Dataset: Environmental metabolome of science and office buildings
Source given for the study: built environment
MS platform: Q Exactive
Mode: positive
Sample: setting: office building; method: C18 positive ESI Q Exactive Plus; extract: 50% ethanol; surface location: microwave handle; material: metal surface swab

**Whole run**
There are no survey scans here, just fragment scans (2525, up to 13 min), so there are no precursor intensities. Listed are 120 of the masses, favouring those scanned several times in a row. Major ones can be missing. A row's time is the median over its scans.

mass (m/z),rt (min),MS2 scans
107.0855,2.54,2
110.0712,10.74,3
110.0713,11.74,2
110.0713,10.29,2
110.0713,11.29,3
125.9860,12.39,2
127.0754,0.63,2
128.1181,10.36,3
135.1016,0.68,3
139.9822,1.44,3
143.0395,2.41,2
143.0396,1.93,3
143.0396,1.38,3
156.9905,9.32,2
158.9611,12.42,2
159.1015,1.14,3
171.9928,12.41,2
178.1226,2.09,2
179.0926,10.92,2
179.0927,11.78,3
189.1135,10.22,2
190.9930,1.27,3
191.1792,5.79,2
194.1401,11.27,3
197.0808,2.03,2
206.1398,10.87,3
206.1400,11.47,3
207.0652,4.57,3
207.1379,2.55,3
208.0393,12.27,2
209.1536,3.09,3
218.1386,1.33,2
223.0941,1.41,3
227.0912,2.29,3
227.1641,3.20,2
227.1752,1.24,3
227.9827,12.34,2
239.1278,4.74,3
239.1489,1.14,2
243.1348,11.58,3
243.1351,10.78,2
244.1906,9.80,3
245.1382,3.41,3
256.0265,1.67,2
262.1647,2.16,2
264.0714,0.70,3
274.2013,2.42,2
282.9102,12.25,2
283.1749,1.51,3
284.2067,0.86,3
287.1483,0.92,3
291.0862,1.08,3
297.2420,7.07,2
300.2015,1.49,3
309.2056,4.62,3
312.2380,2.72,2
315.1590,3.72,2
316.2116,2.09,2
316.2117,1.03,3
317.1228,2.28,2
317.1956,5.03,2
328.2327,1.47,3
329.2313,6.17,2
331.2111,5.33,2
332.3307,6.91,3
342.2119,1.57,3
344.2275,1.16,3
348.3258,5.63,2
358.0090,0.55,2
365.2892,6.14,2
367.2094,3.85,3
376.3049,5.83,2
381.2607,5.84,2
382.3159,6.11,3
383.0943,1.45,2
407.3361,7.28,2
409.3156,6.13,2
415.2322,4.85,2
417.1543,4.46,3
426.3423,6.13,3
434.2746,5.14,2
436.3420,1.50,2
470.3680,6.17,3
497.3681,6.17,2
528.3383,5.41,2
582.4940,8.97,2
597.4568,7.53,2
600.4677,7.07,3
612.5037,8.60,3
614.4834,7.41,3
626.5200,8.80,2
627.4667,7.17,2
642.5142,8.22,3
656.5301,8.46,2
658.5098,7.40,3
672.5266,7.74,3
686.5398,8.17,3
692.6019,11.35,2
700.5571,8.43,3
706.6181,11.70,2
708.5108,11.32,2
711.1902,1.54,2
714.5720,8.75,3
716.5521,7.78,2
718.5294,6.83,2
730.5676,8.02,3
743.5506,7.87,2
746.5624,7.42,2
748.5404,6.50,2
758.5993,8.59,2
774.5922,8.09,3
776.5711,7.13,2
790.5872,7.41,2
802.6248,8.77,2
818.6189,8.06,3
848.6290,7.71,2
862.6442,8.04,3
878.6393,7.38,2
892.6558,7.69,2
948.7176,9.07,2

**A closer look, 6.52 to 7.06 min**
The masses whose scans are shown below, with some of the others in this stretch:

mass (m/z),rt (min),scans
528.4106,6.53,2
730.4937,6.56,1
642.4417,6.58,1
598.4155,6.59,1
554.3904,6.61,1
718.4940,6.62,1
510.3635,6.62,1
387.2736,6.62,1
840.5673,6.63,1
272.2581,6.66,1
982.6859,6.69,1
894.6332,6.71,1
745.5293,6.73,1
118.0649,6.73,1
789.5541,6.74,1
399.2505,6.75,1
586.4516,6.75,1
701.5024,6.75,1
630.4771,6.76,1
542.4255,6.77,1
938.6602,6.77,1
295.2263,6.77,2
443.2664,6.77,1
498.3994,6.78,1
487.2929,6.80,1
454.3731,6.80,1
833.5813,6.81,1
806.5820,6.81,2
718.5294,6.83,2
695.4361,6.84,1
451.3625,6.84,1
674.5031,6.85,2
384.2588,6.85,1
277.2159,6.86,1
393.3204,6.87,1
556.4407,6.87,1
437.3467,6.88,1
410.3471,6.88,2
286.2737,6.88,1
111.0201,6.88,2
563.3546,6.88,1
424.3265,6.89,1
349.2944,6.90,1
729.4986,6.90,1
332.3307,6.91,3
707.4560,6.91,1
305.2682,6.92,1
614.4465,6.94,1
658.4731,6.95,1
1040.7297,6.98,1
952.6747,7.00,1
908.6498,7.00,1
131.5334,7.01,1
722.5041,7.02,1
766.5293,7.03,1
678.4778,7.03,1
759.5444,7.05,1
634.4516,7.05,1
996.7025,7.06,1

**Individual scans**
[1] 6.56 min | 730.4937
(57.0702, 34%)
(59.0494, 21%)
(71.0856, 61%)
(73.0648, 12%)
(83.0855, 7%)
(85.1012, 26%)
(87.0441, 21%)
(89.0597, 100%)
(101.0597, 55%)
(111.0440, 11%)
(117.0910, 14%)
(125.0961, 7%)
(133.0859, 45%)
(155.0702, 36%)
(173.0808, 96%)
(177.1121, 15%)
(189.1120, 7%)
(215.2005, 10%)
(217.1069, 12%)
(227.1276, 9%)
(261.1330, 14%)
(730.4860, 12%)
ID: Candidate ion formulas, none certain: C35H72NO14+, score 0.51. If C35H72NO14+: fragments: 261.1330 C12H21O6+, 227.1276 C12H19O4+, 217.1069 C10H17O5+, 215.2005 C13H27O2+, 189.1120 C9H17O4+, 177.1121 C8H17O4+, 173.0808 C8H13O4+, 155.0702 C8H11O3+, 133.0859 C6H13O3+, 125.0961 C8H13O+, 117.0910 C6H13O2+, 111.0440 C6H7O2+, 101.0597 C5H9O2+, 89.0597 C4H9O2+, 87.0441 C4H7O2+, 85.1012 C6H13+, 83.0855 C6H11+, 73.0648 C4H9O+, 71.0856 C5H11+, 59.0494 C3H7O+, 57.0702 C4H9+.

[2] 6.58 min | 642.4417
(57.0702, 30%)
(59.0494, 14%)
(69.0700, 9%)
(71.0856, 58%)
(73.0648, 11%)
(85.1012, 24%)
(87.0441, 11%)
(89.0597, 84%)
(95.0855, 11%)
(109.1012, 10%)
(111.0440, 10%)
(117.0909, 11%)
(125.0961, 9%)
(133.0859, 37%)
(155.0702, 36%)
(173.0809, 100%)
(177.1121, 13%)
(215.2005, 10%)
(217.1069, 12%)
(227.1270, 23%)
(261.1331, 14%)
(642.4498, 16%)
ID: Candidate ion formulas, none certain: C31H64NO12+, score 0.77. If C31H64NO12+: assigned ions: 261.1331 C12H21O6+, 227.1270 C12H19O4+, 217.1069 C10H17O5+, 215.2005 C13H27O2+, 177.1121 C8H17O4+, 173.0809 C8H13O4+, 155.0702 C8H11O3+, 133.0859 C6H13O3+, 125.0961 C8H13O+, 117.0909 C6H13O2+, 111.0440 C6H7O2+, 109.1012 C8H13+, 95.0855 C7H11+, 89.0597 C4H9O2+, 87.0441 C4H7O2+, 85.1012 C6H13+, 73.0648 C4H9O+, 71.0856 C5H11+, 69.0700 C5H9+, 59.0494 C3H7O+, 57.0702 C4H9+.

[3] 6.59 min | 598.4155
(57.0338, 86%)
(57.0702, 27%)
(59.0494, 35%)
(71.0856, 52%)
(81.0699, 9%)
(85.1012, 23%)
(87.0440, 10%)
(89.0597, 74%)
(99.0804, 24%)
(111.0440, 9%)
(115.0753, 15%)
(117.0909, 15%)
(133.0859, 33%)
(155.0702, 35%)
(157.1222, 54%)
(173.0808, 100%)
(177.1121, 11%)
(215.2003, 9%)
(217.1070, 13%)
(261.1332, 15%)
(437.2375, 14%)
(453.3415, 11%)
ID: Candidate ion formulas, none certain: C29H60NO11+, score 0.58. If right, neutral C29H56O11, [M+NH4]+. If C29H60NO11+: assigned ions: 453.3415 C23H49O8+, 261.1332 C12H21O6+, 217.1070 C10H17O5+, 215.2003 C13H27O2+, 177.1121 C8H17O4+, 173.0808 C8H13O4+, 157.1222 C9H17O2+, 155.0702 C8H11O3+, 133.0859 C6H13O3+, 117.0909 C6H13O2+, 115.0753 C6H11O2+, 111.0440 C6H7O2+, 99.0804 C6H11O+, 89.0597 C4H9O2+, 87.0440 C4H7O2+, 85.1012 C6H13+, 81.0699 C6H9+, 71.0856 C5H11+, 59.0494 C3H7O+, 57.0702 C4H9+, 57.0338 C3H5O+.

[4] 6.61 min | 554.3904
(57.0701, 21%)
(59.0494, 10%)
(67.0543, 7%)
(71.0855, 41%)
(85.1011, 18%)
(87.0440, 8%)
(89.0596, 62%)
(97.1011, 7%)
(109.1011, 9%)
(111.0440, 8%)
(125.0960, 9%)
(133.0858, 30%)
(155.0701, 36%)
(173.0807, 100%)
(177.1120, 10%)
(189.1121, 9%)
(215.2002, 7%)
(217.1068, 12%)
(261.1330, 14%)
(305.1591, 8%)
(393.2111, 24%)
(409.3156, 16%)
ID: Small ions: 173.0807 C8H13O4+, 155.0701 C8H11O3+, 133.0858 C6H13O3+, 125.0960 C8H13O+, 111.0440 C6H7O2+, 109.1011 C8H13+, 97.1011 C7H13+, 89.0596 C4H9O2+, 87.0440 C4H7O2+, 85.1011 C6H13+, 71.0855 C5H11+, 67.0543 C5H7+, 59.0494 C3H7O+, 57.0701 C4H9+. Commonly read as 133.0858 (polyethylene glycol unit), 89.0596 (polyethylene glycol unit), though other structures fit. Candidate ion formulas, none certain: C27H56NO10+, score 0.20.

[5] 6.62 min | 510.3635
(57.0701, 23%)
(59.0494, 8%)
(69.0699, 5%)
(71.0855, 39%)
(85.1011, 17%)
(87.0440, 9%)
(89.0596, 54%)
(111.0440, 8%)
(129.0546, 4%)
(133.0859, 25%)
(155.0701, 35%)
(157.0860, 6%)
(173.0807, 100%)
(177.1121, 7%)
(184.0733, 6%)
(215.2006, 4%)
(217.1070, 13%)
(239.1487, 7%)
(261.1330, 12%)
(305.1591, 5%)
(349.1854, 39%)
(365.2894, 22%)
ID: Best ion formula, uncertain: C25H52NO9+. This spectrum alone may not be enough to confirm it. Estimated probability 0.54.
Peaks: 57.0701 C4H9+ | 59.0494 C3H7O+ | 69.0699 C5H9+ | 71.0855 C5H11+ | 85.1011 C6H13+ | 87.0440 C4H7O2+ | 89.0596 C4H9O2+ | 111.0440 C6H7O2+ | 129.0546 C6H9O3+ | 133.0859 C6H13O3+ | 155.0701 C8H11O3+ | 157.0860 C8H13O3+ | 173.0807 C8H13O4+ | 177.1121 C8H17O4+ | 215.2006 C13H27O2+ | 217.1070 C10H17O5+ | 239.1487 C10H23O6+ | 261.1330 C12H21O6+ | 365.2894 C19H41O6+ loss of C6H11NO3

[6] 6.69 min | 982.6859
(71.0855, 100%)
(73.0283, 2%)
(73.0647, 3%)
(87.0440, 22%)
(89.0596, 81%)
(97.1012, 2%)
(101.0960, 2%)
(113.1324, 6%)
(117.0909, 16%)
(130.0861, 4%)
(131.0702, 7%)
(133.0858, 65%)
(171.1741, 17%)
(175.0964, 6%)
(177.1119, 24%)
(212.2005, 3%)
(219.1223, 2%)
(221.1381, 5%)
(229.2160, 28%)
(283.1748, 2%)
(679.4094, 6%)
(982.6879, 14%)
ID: Ion C47H100NO19+, likely [M+NH4]+ of C47H96O19; structure open. Estimated probability 0.83.
Possible structures for C47H96O19 [M+NH4]+ (probability): CCCCCCCCCCCOCCOCCOCCOCCOCCOCCOCCOCCOCCOCCOCCOCCOCCOCCOCCOCCOCCOCCO (44%) | not listed (56%)
Peaks: 71.0855 C5H11+ | 87.0440 C4H7O2+ | 89.0596 C4H9O2+ | 113.1324 C8H17+ | 117.0909 C6H13O2+ | 131.0702 C6H11O3+ | 133.0858 C6H13O3+ | 171.1741 C11H23O+ | 175.0964 C8H15O4+ | 177.1119 C8H17O4+ | 221.1381 C10H21O5+ | 229.2160 C14H29O2+ | 679.4094 C30H63O16+ | 982.6879 precursor

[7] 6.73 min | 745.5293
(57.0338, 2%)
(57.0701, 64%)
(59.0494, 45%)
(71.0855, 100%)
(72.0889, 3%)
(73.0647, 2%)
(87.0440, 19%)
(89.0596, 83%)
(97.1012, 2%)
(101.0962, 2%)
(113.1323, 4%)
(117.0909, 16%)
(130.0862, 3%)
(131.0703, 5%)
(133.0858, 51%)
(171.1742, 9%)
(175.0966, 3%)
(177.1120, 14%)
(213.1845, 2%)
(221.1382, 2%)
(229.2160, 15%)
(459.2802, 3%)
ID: Best ion formula, uncertain: C37H77O14+. This ion alone may not settle the call. Estimated probability 0.69.
Peaks: 57.0701 C4H9+ | 59.0494 C3H7O+ | 71.0855 C5H11+ | 87.0440 C4H7O2+ | 89.0596 C4H9O2+ | 117.0909 C6H13O2+ | 131.0703 C6H11O3+ | 133.0858 C6H13O3+ | 171.1742 C11H23O+ | 177.1120 C8H17O4+ | 229.2160 C14H29O2+

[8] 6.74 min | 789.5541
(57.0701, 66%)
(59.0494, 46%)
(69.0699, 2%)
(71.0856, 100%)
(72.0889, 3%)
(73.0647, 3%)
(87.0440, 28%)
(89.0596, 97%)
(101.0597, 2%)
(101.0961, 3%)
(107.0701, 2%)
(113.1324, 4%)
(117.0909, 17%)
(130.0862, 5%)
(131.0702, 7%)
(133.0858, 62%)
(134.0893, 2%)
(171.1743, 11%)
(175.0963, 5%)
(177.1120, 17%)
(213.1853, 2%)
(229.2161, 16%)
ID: Tentatively CCCCCCCCCCCOCCOCCOCCOCCOCCOCCOCCOCCOCCOCCOCCOCCOCCOCCO or a related isomer (C39H80O15, [M+H]+). Estimated probability 0.51. Likely class: Organooxygen compounds.
Possible structures for C39H80O15 [M+H]+ (probability): CCCCCCCCCCCOCCOCCOCCOCCOCCOCCOCCOCCOCCOCCOCCOCCOCCOCCO (34%) | not listed (66%)
Peaks: 57.0701 C4H9+ | 59.0494 C3H7O+ | 71.0856 C5H11+ | 87.0440 C4H7O2+ | 89.0596 C4H9O2+ | 113.1324 C8H17+ | 117.0909 C6H13O2+ | 131.0702 C6H11O3+ | 133.0858 C6H13O3+ | 171.1743 C11H23O+ | 175.0963 C8H15O4+ | 177.1120 C8H17O4+ | 229.2161 C14H29O2+

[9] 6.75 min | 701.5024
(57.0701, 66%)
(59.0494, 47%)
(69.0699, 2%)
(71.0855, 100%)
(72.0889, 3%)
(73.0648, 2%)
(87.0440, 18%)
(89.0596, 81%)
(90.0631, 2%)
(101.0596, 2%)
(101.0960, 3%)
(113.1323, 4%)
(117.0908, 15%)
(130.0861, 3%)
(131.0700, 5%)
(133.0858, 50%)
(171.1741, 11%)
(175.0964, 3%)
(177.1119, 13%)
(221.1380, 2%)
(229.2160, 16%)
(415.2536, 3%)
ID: Ion C35H73O13+, likely [M+H]+ of C35H72O13; structure open. This scan alone may not settle the call. Estimated probability 0.75.
Possible structures for C35H72O13 [M+H]+ (probability): CCCCCCCCCCCOCCOCCOCCOCCOCCOCCOCCOCCOCCOCCOCCOCCO (35%) | not listed (65%)
Peaks: 57.0701 C4H9+ | 59.0494 C3H7O+ | 71.0855 C5H11+ | 87.0440 C4H7O2+ | 89.0596 C4H9O2+ | 113.1323 C8H17+ | 117.0908 C6H13O2+ | 131.0700 C6H11O3+ | 133.0858 C6H13O3+ | 171.1741 C11H23O+ | 177.1119 C8H17O4+ | 229.2160 C14H29O2+

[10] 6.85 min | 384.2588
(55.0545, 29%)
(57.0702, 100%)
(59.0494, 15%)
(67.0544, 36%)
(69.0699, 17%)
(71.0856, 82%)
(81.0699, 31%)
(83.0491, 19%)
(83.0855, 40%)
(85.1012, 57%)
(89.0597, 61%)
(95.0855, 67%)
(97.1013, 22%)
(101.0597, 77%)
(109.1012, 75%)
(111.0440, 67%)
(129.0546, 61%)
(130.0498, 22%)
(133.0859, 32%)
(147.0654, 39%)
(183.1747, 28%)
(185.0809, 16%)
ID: Best ion formula, uncertain: C17H38NO8+. This spectrum alone may not be enough to confirm it. Estimated probability 0.64.
Peaks: 55.0545 C4H7+ | 57.0702 C4H9+ | 59.0494 C3H7O+ | 67.0544 C5H7+ | 69.0699 C5H9+ | 71.0856 C5H11+ | 81.0699 C6H9+ | 83.0491 C5H7O+ | 83.0855 C6H11+ | 85.1012 C6H13+ | 89.0597 C4H9O2+ | 95.0855 C7H11+ | 97.1013 C7H13+ | 101.0597 C5H9O2+ | 109.1012 C8H13+ | 111.0440 C6H7O2+ | 129.0546 C6H9O3+ | 133.0859 C6H13O3+ | 147.0654 C6H11O4+ | 183.1747 C12H23O+ | 185.0809 C9H13O4+

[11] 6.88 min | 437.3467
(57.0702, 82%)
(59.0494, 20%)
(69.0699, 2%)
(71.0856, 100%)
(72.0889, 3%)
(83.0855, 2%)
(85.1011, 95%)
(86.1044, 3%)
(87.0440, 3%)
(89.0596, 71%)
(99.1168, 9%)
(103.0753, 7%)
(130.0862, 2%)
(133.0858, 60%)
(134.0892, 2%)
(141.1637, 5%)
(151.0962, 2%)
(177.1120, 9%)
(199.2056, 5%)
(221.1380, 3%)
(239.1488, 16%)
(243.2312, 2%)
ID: Tentatively CCCCCCCCCCCOCCOCCOCCOCCOCCOCCO or a related isomer (C23H48O7, [M+H]+). Estimated probability 0.58. Likely class: Organooxygen compounds.
Peaks: 57.0702 C4H9+ | 59.0494 C3H7O+ | 71.0856 C5H11+ | 85.1011 C6H13+ | 89.0596 C4H9O2+ | 99.1168 C7H15+ | 103.0753 C5H11O2+ | 133.0858 C6H13O3+ | 141.1637 C10H21+ | 177.1120 C8H17O4+ | 199.2056 C13H27O+ | 239.1488 C10H23O6+ loss of C13H26O

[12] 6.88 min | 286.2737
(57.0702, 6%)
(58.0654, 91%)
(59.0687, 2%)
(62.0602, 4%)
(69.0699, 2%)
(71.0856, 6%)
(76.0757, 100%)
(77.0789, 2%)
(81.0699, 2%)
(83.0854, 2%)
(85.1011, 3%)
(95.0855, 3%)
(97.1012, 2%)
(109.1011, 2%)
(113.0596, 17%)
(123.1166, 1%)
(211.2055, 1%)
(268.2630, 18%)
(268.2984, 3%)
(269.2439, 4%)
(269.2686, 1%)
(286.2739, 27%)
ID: Tentatively N-(2-hydroxypropyl)tetradecanamide, CCCCCCCCCCCCCC(=O)NCC(C)O or a related isomer (C17H35NO2, [M+H]+). Estimated probability 0.58. Likely class: Fatty Acyls.
Peaks: 57.0702 C4H9+ | 58.0654 C3H8N+ | 71.0856 C5H11+ | 76.0757 C3H10NO+ | 113.0596 C6H9O2+ | 268.2630 C17H34NO+ loss of H2O | 286.2739 precursor

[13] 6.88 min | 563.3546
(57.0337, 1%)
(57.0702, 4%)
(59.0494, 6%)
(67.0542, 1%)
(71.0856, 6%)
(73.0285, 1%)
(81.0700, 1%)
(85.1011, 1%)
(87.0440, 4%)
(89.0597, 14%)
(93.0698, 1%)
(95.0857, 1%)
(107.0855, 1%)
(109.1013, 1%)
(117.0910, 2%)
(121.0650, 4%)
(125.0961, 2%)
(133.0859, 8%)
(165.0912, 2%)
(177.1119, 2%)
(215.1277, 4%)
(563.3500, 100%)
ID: Small ions: 165.0912 C10H13O2+, 133.0859 C6H13O3+, 125.0961 C8H13O+, 121.0650 C8H9O+, 117.0910 C6H13O2+, 109.1013 C8H13+, 107.0855 C8H11+, 95.0857 C7H11+, 93.0698 C7H9+, 89.0597 C4H9O2+, 87.0440 C4H7O2+, 85.1011 C6H13+, 81.0700 C6H9+, 73.0285 C3H5O2+, 71.0856 C5H11+, 67.0542 C5H7+, 59.0494 C3H7O+, 57.0702 C4H9+, 57.0337 C3H5O+. Commonly read as 133.0859 (polyethylene glycol unit), 89.0597 (polyethylene glycol unit), though other structures fit. Candidate ion formulas, none certain: C30H52NaO8+, score 0.10.

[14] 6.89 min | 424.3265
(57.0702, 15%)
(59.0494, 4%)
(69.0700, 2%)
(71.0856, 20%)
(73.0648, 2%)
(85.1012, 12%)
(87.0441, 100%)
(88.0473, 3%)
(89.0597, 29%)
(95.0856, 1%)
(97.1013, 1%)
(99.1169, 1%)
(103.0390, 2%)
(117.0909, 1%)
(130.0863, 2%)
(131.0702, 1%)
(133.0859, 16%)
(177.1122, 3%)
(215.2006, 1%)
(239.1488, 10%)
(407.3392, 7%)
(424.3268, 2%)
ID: Best ion formula, uncertain: C21H46NO7+. Estimated probability 0.51.
Peaks: 57.0702 C4H9+ | 71.0856 C5H11+ | 85.1012 C6H13+ | 87.0441 C4H7O2+ | 89.0597 C4H9O2+ | 133.0859 C6H13O3+ | 239.1488 C10H23O6+ loss of C11H23NO | 424.3268 precursor

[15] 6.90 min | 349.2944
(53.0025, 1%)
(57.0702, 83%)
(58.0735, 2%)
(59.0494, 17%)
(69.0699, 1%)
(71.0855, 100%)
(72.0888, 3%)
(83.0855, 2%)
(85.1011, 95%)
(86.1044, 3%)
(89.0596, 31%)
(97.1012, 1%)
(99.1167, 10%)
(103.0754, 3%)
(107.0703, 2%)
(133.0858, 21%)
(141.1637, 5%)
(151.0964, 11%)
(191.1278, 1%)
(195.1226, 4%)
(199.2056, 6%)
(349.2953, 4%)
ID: Tentatively 2-[2-[2-(2-undecoxyethoxy)ethoxy]ethoxy]ethanol, CCCCCCCCCCCOCCOCCOCCOCCO or a related isomer (C19H40O5, [M+H]+). Estimated probability 0.69. Likely class: Organooxygen compounds.
Peaks: 57.0702 C4H9+ | 59.0494 C3H7O+ | 71.0855 C5H11+ | 85.1011 C6H13+ | 99.1167 C7H15+ | 141.1637 C10H21+ | 151.0964 C6H15O4+ loss of C13H26O | 199.2056 C13H27O+ loss of C6H14O4 | 349.2953 precursor

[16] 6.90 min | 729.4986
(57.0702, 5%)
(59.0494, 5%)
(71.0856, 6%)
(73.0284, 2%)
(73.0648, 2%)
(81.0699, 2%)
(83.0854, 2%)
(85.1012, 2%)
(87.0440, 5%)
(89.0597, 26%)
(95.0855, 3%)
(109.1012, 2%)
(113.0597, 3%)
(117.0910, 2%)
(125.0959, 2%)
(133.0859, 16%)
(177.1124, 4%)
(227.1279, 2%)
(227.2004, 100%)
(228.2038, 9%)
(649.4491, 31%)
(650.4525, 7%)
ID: Ion C36H73O14+, likely [M+H]+ of C36H72O14; structure open. Estimated probability 0.78.
Possible structures for C36H72O14 [M+H]+ (probability): CCCCCCCCCCCC(=O)OCCOCCOCCOCCOCCOCCOCCOCCOCCOCCOCCOCCO (37%) | not listed (63%)
Peaks: 57.0702 C4H9+ | 59.0494 C3H7O+ | 71.0856 C5H11+ | 87.0440 C4H7O2+ | 89.0597 C4H9O2+ | 133.0859 C6H13O3+ | 227.2004 C14H27O2+

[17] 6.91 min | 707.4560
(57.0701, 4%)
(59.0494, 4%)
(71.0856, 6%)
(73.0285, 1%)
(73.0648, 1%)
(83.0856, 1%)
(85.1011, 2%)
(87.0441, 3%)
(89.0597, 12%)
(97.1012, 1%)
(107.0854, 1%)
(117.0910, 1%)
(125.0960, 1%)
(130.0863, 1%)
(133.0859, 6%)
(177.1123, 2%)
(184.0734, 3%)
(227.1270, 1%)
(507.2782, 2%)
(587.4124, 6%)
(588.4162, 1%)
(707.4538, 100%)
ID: Best ion formula, uncertain: C34H68NaO13+. This ion alone may not settle the call. Estimated probability 0.68.
Peaks: 57.0701 C4H9+ | 59.0494 C3H7O+ | 71.0856 C5H11+ | 73.0285 C3H5O2+ | 73.0648 C4H9O+ | 83.0856 C6H11+ | 85.1011 C6H13+ | 87.0441 C4H7O2+ | 89.0597 C4H9O2+ | 97.1012 C7H13+ | 107.0854 C8H11+ | 117.0910 C6H13O2+ | 125.0960 C8H13O+ | 133.0859 C6H13O3+ | 177.1123 C8H17O4+ | 227.1270 C12H19O4+ | 507.2782 C22H44NaO11+ | 587.4124 C30H60NaO9+ loss of C4H8O4 | 707.4538 precursor

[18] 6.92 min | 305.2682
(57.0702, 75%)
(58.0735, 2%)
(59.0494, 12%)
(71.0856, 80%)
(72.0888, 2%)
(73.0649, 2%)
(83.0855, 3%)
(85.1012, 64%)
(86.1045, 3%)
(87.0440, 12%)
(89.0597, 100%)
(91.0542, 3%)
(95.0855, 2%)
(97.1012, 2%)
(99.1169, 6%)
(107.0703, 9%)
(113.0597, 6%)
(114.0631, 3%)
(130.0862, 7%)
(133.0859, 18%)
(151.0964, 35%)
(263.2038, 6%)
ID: Tentatively 2-[2-(2-undecoxyethoxy)ethoxy]ethanol, CCCCCCCCCCCOCCOCCOCCO or a related isomer (C17H36O4, [M+H]+). Estimated probability 0.70. Likely class: Organooxygen compounds.
Peaks: 57.0702 C4H9+ | 59.0494 C3H7O+ | 71.0856 C5H11+ | 85.1012 C6H13+ | 87.0440 C4H7O2+ | 99.1169 C7H15+ | 107.0703 C4H11O3+ loss of C13H26O | 113.0597 C6H9O2+ | 151.0964 C6H15O4+ loss of C11H22

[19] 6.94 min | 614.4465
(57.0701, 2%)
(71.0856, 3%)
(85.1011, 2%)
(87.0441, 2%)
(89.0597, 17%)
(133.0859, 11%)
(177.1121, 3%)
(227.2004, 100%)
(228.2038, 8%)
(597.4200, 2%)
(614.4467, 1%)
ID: Tentatively CCCCCCCCCCCC(=O)OCCOCCOCCOCCOCCOCCOCCOCCOCCO or a related isomer (C30H60O11, [M+NH4]+). Estimated probability 0.61. Likely class: Fatty Acyls.
Peaks: 89.0597 C4H9O2+ | 133.0859 C6H13O3+ | 227.2004 C14H27O2+ | 614.4467 precursor

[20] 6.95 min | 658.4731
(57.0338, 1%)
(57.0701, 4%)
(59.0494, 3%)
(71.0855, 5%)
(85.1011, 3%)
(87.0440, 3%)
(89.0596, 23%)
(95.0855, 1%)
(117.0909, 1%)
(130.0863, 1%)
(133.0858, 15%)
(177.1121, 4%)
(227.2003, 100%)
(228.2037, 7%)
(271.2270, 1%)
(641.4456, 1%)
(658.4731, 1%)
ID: Tentatively CCCCCCCCCCCC(=O)OCCOCCOCCOCCOCCOCCOCCOCCOCCOCCO or a related isomer (C32H64O12, [M+NH4]+). Estimated probability 0.68. Likely class: Fatty Acyls.
Peaks: 71.0855 C5H11+ | 89.0596 C4H9O2+ | 133.0858 C6H13O3+ | 177.1121 C8H17O4+ | 227.2003 C14H27O2+ | 658.4731 precursor

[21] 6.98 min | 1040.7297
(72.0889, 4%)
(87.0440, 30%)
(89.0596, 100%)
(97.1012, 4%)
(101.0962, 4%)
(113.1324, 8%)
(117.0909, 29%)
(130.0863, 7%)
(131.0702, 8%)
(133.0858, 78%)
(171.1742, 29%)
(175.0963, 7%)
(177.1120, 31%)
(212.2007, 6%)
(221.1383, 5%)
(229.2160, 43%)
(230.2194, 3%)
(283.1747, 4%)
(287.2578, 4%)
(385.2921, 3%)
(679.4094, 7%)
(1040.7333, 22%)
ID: Best ion formula, uncertain: C50H106NO20+. Estimated probability 0.65.
Possible structures for C50H102O20 [M+NH4]+ (probability): CCCCCCCCCCCCOCCOCCOCCOCCOCCOCCOCCOCCOCCOCCOCCOCCOCCOCCOCCOCCOCCOCCOCCO (52%) | not listed (48%)
Peaks: 87.0440 C4H7O2+ | 89.0596 C4H9O2+ | 101.0962 C6H13O+ | 113.1324 C8H17+ | 117.0909 C6H13O2+ | 131.0702 C6H11O3+ | 133.0858 C6H13O3+ | 171.1742 C11H23O+ | 175.0963 C8H15O4+ | 177.1120 C8H17O4+ | 212.2007 C13H26NO+ | 221.1383 C10H21O5+ | 229.2160 C14H29O2+ | 287.2578 C17H35O3+ | 679.4094 C30H63O16+ | 1040.7333 precursor

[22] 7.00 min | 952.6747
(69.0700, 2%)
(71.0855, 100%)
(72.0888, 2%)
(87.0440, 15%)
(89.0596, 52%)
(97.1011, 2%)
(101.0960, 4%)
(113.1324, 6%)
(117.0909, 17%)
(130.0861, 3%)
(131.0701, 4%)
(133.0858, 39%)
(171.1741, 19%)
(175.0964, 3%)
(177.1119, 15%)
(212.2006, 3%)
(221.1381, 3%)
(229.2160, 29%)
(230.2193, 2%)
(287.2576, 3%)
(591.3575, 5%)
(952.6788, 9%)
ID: Small ions: 171.1741 C11H23O+, 133.0858 C6H13O3+, 117.0909 C6H13O2+, 113.1324 C8H17+, 89.0596 C4H9O2+, 87.0440 C4H7O2+, 71.0855 C5H11+. Commonly read as 133.0858 (polyethylene glycol unit), 89.0596 (polyethylene glycol unit), though other structures fit.

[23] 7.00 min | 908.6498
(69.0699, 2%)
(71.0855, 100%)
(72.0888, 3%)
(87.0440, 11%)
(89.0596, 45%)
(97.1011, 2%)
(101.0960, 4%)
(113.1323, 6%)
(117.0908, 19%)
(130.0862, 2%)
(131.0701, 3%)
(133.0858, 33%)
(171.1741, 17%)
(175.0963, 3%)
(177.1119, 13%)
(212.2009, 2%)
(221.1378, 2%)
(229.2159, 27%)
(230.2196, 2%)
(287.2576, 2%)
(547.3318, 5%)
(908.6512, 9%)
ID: Ion C44H94NO17+, likely [M+NH4]+ of C44H90O17; structure open. This scan alone may not settle the call. Estimated probability 0.74.
Possible structures for C44H90O17 [M+NH4]+ (probability): CCCCCCCCCCCCOCCOCCOCCOCCOCCOCCOCCOCCOCCOCCOCCOCCOCCOCCOCCOCCO (18%) | not listed (82%)
Peaks: 71.0855 C5H11+ | 87.0440 C4H7O2+ | 89.0596 C4H9O2+ | 113.1323 C8H17+ | 117.0908 C6H13O2+ | 133.0858 C6H13O3+ | 171.1741 C11H23O+ | 177.1119 C8H17O4+ | 229.2159 C14H29O2+ | 547.3318 C24H51O13+ | 908.6512 precursor

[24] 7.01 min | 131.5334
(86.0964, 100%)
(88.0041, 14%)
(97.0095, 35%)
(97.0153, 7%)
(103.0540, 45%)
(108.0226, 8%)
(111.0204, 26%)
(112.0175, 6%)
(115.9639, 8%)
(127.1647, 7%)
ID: Not annotated.

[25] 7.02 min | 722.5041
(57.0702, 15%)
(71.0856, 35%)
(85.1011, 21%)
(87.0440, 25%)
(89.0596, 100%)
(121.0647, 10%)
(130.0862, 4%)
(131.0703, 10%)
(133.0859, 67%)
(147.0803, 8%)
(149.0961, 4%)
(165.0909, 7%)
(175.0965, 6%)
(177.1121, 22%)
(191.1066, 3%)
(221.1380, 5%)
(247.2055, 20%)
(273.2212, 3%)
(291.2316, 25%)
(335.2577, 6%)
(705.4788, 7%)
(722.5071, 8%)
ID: Tentatively CCCCCCCCCc1ccc(OCCOCCOCCOCCOCCOCCOCCOCCOCCOCCOCCO)cc1 or a related isomer (C37H68O12, [M+NH4]+). Estimated probability 0.52. Likely class: Phenol ethers.
Possible structures for C37H68O12 [M+NH4]+ (probability): CCCCCCCCCc1ccc(OCCOCCOCCOCCOCCOCCOCCOCCOCCOCCOCCO)cc1 (37%) | CCCCCCC(C)(C)c1ccc(OCCOCCOCCOCCOCCOCCOCCOCCOCCOCCOCCO)cc1 (11%) | CCC(C)CCC(CC)c1ccc(OCCOCCOCCOCCOCCOCCOCCOCCOCCOCCOCCO)cc1 (6%) | not listed (46%)
Peaks: 57.0702 C4H9+ | 71.0856 C5H11+ | 85.1011 C6H13+ | 87.0440 C4H7O2+ | 89.0596 C4H9O2+ | 121.0647 C8H9O+ | 131.0703 C6H11O3+ | 133.0859 C6H13O3+ | 147.0803 C10H11O+ | 149.0961 C10H13O+ | 165.0909 C10H13O2+ | 175.0965 C8H15O4+ | 177.1121 C8H17O4+ | 221.1380 C10H21O5+ | 247.2055 C17H27O+ | 291.2316 C19H31O2+ | 335.2577 C21H35O3+ | 705.4788 C37H69O12+ loss of NH3 | 722.5071 precursor

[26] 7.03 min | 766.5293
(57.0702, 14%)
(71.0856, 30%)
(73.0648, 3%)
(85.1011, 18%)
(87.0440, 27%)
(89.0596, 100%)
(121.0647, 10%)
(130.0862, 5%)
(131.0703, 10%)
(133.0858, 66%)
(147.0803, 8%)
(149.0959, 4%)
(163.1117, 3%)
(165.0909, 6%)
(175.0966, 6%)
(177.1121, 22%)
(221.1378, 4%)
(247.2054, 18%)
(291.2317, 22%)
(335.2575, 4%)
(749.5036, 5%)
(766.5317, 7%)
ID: Tentatively CCCCCCCCCc1ccc(OCCOCCOCCOCCOCCOCCOCCOCCOCCOCCOCCOCCO)cc1 or a related isomer (C39H72O13, [M+NH4]+). Estimated probability 0.52.
Possible structures for C39H72O13 [M+NH4]+ (probability): CCCCCCCCCc1ccc(OCCOCCOCCOCCOCCOCCOCCOCCOCCOCCOCCOCCO)cc1 (33%) | CCCCCCC(C)(C)c1ccc(OCCOCCOCCOCCOCCOCCOCCOCCOCCOCCOCCOCCO)cc1 (4%) | not listed (63%)
Peaks: 57.0702 C4H9+ | 71.0856 C5H11+ | 85.1011 C6H13+ | 87.0440 C4H7O2+ | 89.0596 C4H9O2+ | 121.0647 C8H9O+ | 131.0703 C6H11O3+ | 133.0858 C6H13O3+ | 147.0803 C10H11O+ | 165.0909 C10H13O2+ | 175.0966 C8H15O4+ | 177.1121 C8H17O4+ | 221.1378 C10H21O5+ | 247.2054 C17H27O+ | 291.2317 C19H31O2+ | 335.2575 C21H35O3+ | 749.5036 C39H73O13+ loss of NH3 | 766.5317 precursor

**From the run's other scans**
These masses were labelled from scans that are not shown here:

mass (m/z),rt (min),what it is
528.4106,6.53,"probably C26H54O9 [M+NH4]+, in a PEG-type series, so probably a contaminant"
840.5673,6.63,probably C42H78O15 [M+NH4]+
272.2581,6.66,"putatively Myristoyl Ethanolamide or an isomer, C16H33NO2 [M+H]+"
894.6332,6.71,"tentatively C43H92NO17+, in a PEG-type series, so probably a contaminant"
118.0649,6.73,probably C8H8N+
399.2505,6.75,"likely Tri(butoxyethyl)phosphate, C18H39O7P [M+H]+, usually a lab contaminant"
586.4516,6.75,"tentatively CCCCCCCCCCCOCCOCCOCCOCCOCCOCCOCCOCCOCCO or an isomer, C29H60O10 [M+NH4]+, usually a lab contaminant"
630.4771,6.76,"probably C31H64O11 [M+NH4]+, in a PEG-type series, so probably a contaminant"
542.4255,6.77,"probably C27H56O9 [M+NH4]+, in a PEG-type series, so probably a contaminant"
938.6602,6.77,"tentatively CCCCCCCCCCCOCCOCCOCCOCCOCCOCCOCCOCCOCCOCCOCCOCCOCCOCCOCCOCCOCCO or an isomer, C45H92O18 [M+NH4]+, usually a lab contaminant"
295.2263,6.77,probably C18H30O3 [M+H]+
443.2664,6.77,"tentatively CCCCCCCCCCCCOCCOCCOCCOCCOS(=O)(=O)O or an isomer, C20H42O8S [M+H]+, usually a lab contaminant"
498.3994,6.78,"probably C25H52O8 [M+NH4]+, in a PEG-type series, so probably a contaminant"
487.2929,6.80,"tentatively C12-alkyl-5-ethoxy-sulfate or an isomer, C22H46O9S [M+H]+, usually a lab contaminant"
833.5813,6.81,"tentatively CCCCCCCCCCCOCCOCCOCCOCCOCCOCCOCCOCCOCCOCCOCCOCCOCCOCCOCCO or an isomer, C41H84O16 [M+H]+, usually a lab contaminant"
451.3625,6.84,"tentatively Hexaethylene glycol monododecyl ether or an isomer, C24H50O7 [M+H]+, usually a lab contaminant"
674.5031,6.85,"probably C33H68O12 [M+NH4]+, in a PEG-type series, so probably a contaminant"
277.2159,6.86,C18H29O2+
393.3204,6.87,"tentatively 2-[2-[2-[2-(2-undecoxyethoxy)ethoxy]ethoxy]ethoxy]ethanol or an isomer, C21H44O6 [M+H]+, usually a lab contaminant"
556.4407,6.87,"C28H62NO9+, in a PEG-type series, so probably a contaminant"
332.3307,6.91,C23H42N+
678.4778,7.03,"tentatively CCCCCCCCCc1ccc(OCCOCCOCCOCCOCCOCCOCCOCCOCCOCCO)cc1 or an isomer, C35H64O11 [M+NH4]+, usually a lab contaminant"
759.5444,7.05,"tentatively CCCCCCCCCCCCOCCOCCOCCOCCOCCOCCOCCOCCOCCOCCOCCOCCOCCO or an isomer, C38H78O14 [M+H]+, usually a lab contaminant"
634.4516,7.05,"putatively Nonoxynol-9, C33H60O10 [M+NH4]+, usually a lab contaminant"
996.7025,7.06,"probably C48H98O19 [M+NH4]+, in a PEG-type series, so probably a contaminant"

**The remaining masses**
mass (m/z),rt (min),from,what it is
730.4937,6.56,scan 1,unknown
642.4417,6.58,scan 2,unknown
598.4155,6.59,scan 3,unknown
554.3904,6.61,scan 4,unknown
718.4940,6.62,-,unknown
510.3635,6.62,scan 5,tentatively C25H52NO9+
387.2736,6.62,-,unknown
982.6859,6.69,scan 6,"probably C47H96O19 [M+NH4]+, in a PEG-type series, so probably a contaminant"
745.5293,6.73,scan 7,tentatively C37H77O14+
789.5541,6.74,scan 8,"tentatively CCCCCCCCCCCOCCOCCOCCOCCOCCOCCOCCOCCOCCOCCOCCOCCOCCOCCO or an isomer, C39H80O15 [M+H]+, usually a lab contaminant"
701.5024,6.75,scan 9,probably C35H72O13 [M+H]+
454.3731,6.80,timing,"probably [M+NH4]+ of the molecule that gives 437.3467 (tentatively CCCCCCCCCCCOCCOCCOCCOCCOCCOCCO or an isomer), usually a lab contaminant"
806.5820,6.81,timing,"probably [M+NH4]+ of the molecule that gives 789.5541 (C39H80O15), usually a lab contaminant"
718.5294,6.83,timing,probably [M+NH4]+ of the molecule that gives 701.5024 (C35H72O13)
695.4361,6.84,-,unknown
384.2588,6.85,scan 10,tentatively C17H38NO8+
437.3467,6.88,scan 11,"tentatively CCCCCCCCCCCOCCOCCOCCOCCOCCOCCO or an isomer, C23H48O7 [M+H]+, usually a lab contaminant"
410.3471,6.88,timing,"probably [M+NH4]+ of the molecule that gives 393.3204 (C21H44O6), usually a lab contaminant"
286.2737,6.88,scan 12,"tentatively N-(2-hydroxypropyl)tetradecanamide or an isomer, C17H35NO2 [M+H]+, usually a lab contaminant"
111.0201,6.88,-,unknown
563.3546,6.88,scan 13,unknown
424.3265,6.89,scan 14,tentatively C21H46NO7+
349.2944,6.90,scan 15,"tentatively 2-[2-[2-(2-undecoxyethoxy)ethoxy]ethoxy]ethanol or an isomer, C19H40O5 [M+H]+, usually a lab contaminant"
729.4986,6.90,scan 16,probably C36H72O14 [M+H]+
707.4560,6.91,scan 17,tentatively C34H68NaO13+
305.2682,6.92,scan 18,"tentatively 2-[2-(2-undecoxyethoxy)ethoxy]ethanol or an isomer, C17H36O4 [M+H]+, usually a lab contaminant"
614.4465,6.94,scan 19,"tentatively CCCCCCCCCCCC(=O)OCCOCCOCCOCCOCCOCCOCCOCCOCCO or an isomer, C30H60O11 [M+NH4]+, usually a lab contaminant"
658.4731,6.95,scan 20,"tentatively CCCCCCCCCCCC(=O)OCCOCCOCCOCCOCCOCCOCCOCCOCCOCCO or an isomer, C32H64O12 [M+NH4]+, usually a lab contaminant"
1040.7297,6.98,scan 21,"tentatively C50H106NO20+, in a PEG-type series, so probably a contaminant"
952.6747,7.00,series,"probably a PEG-type polymer or detergent, one of a series 44.026 Da apart in neutral mass"
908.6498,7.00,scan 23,"probably C44H90O17 [M+NH4]+, in a PEG-type series, so probably a contaminant"
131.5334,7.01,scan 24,unknown
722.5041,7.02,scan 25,"tentatively CCCCCCCCCc1ccc(OCCOCCOCCOCCOCCOCCOCCOCCOCCOCCOCCO)cc1 or an isomer, C37H68O12 [M+NH4]+, usually a lab contaminant"
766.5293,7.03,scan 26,"tentatively CCCCCCCCCc1ccc(OCCOCCOCCOCCOCCOCCOCCOCCOCCOCCOCCOCCO)cc1 or an isomer, C39H72O13 [M+NH4]+, usually a lab contaminant"

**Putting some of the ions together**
- At 6.74 min, 2 masses probably come from one molecule, tentatively CCCCCCCCCCCOCCOCCOCCOCCOCCOCCOCCOCCOCCOCCOCCOCCOCCOCCO or an isomer (C39H80O15), usually a lab contaminant: 789.5541 [M+H]+ and 806.5820 [M+NH4]+.
- At 6.75 min, 2 masses probably come from one molecule, C35H72O13: 701.5024 [M+H]+ and 718.5294 [M+NH4]+.
- At 6.87 min, 2 masses probably come from one molecule, tentatively 2-[2-[2-[2-(2-undecoxyethoxy)ethoxy]ethoxy]ethoxy]ethanol or an isomer (C21H44O6), usually a lab contaminant: 393.3204 [M+H]+ and 410.3471 [M+NH4]+.
- At 6.88 min, 2 masses probably come from one molecule, tentatively CCCCCCCCCCCOCCOCCOCCOCCOCCOCCO or an isomer (C23H48O7), usually a lab contaminant: 437.3467 [M+H]+ and 454.3731 [M+NH4]+.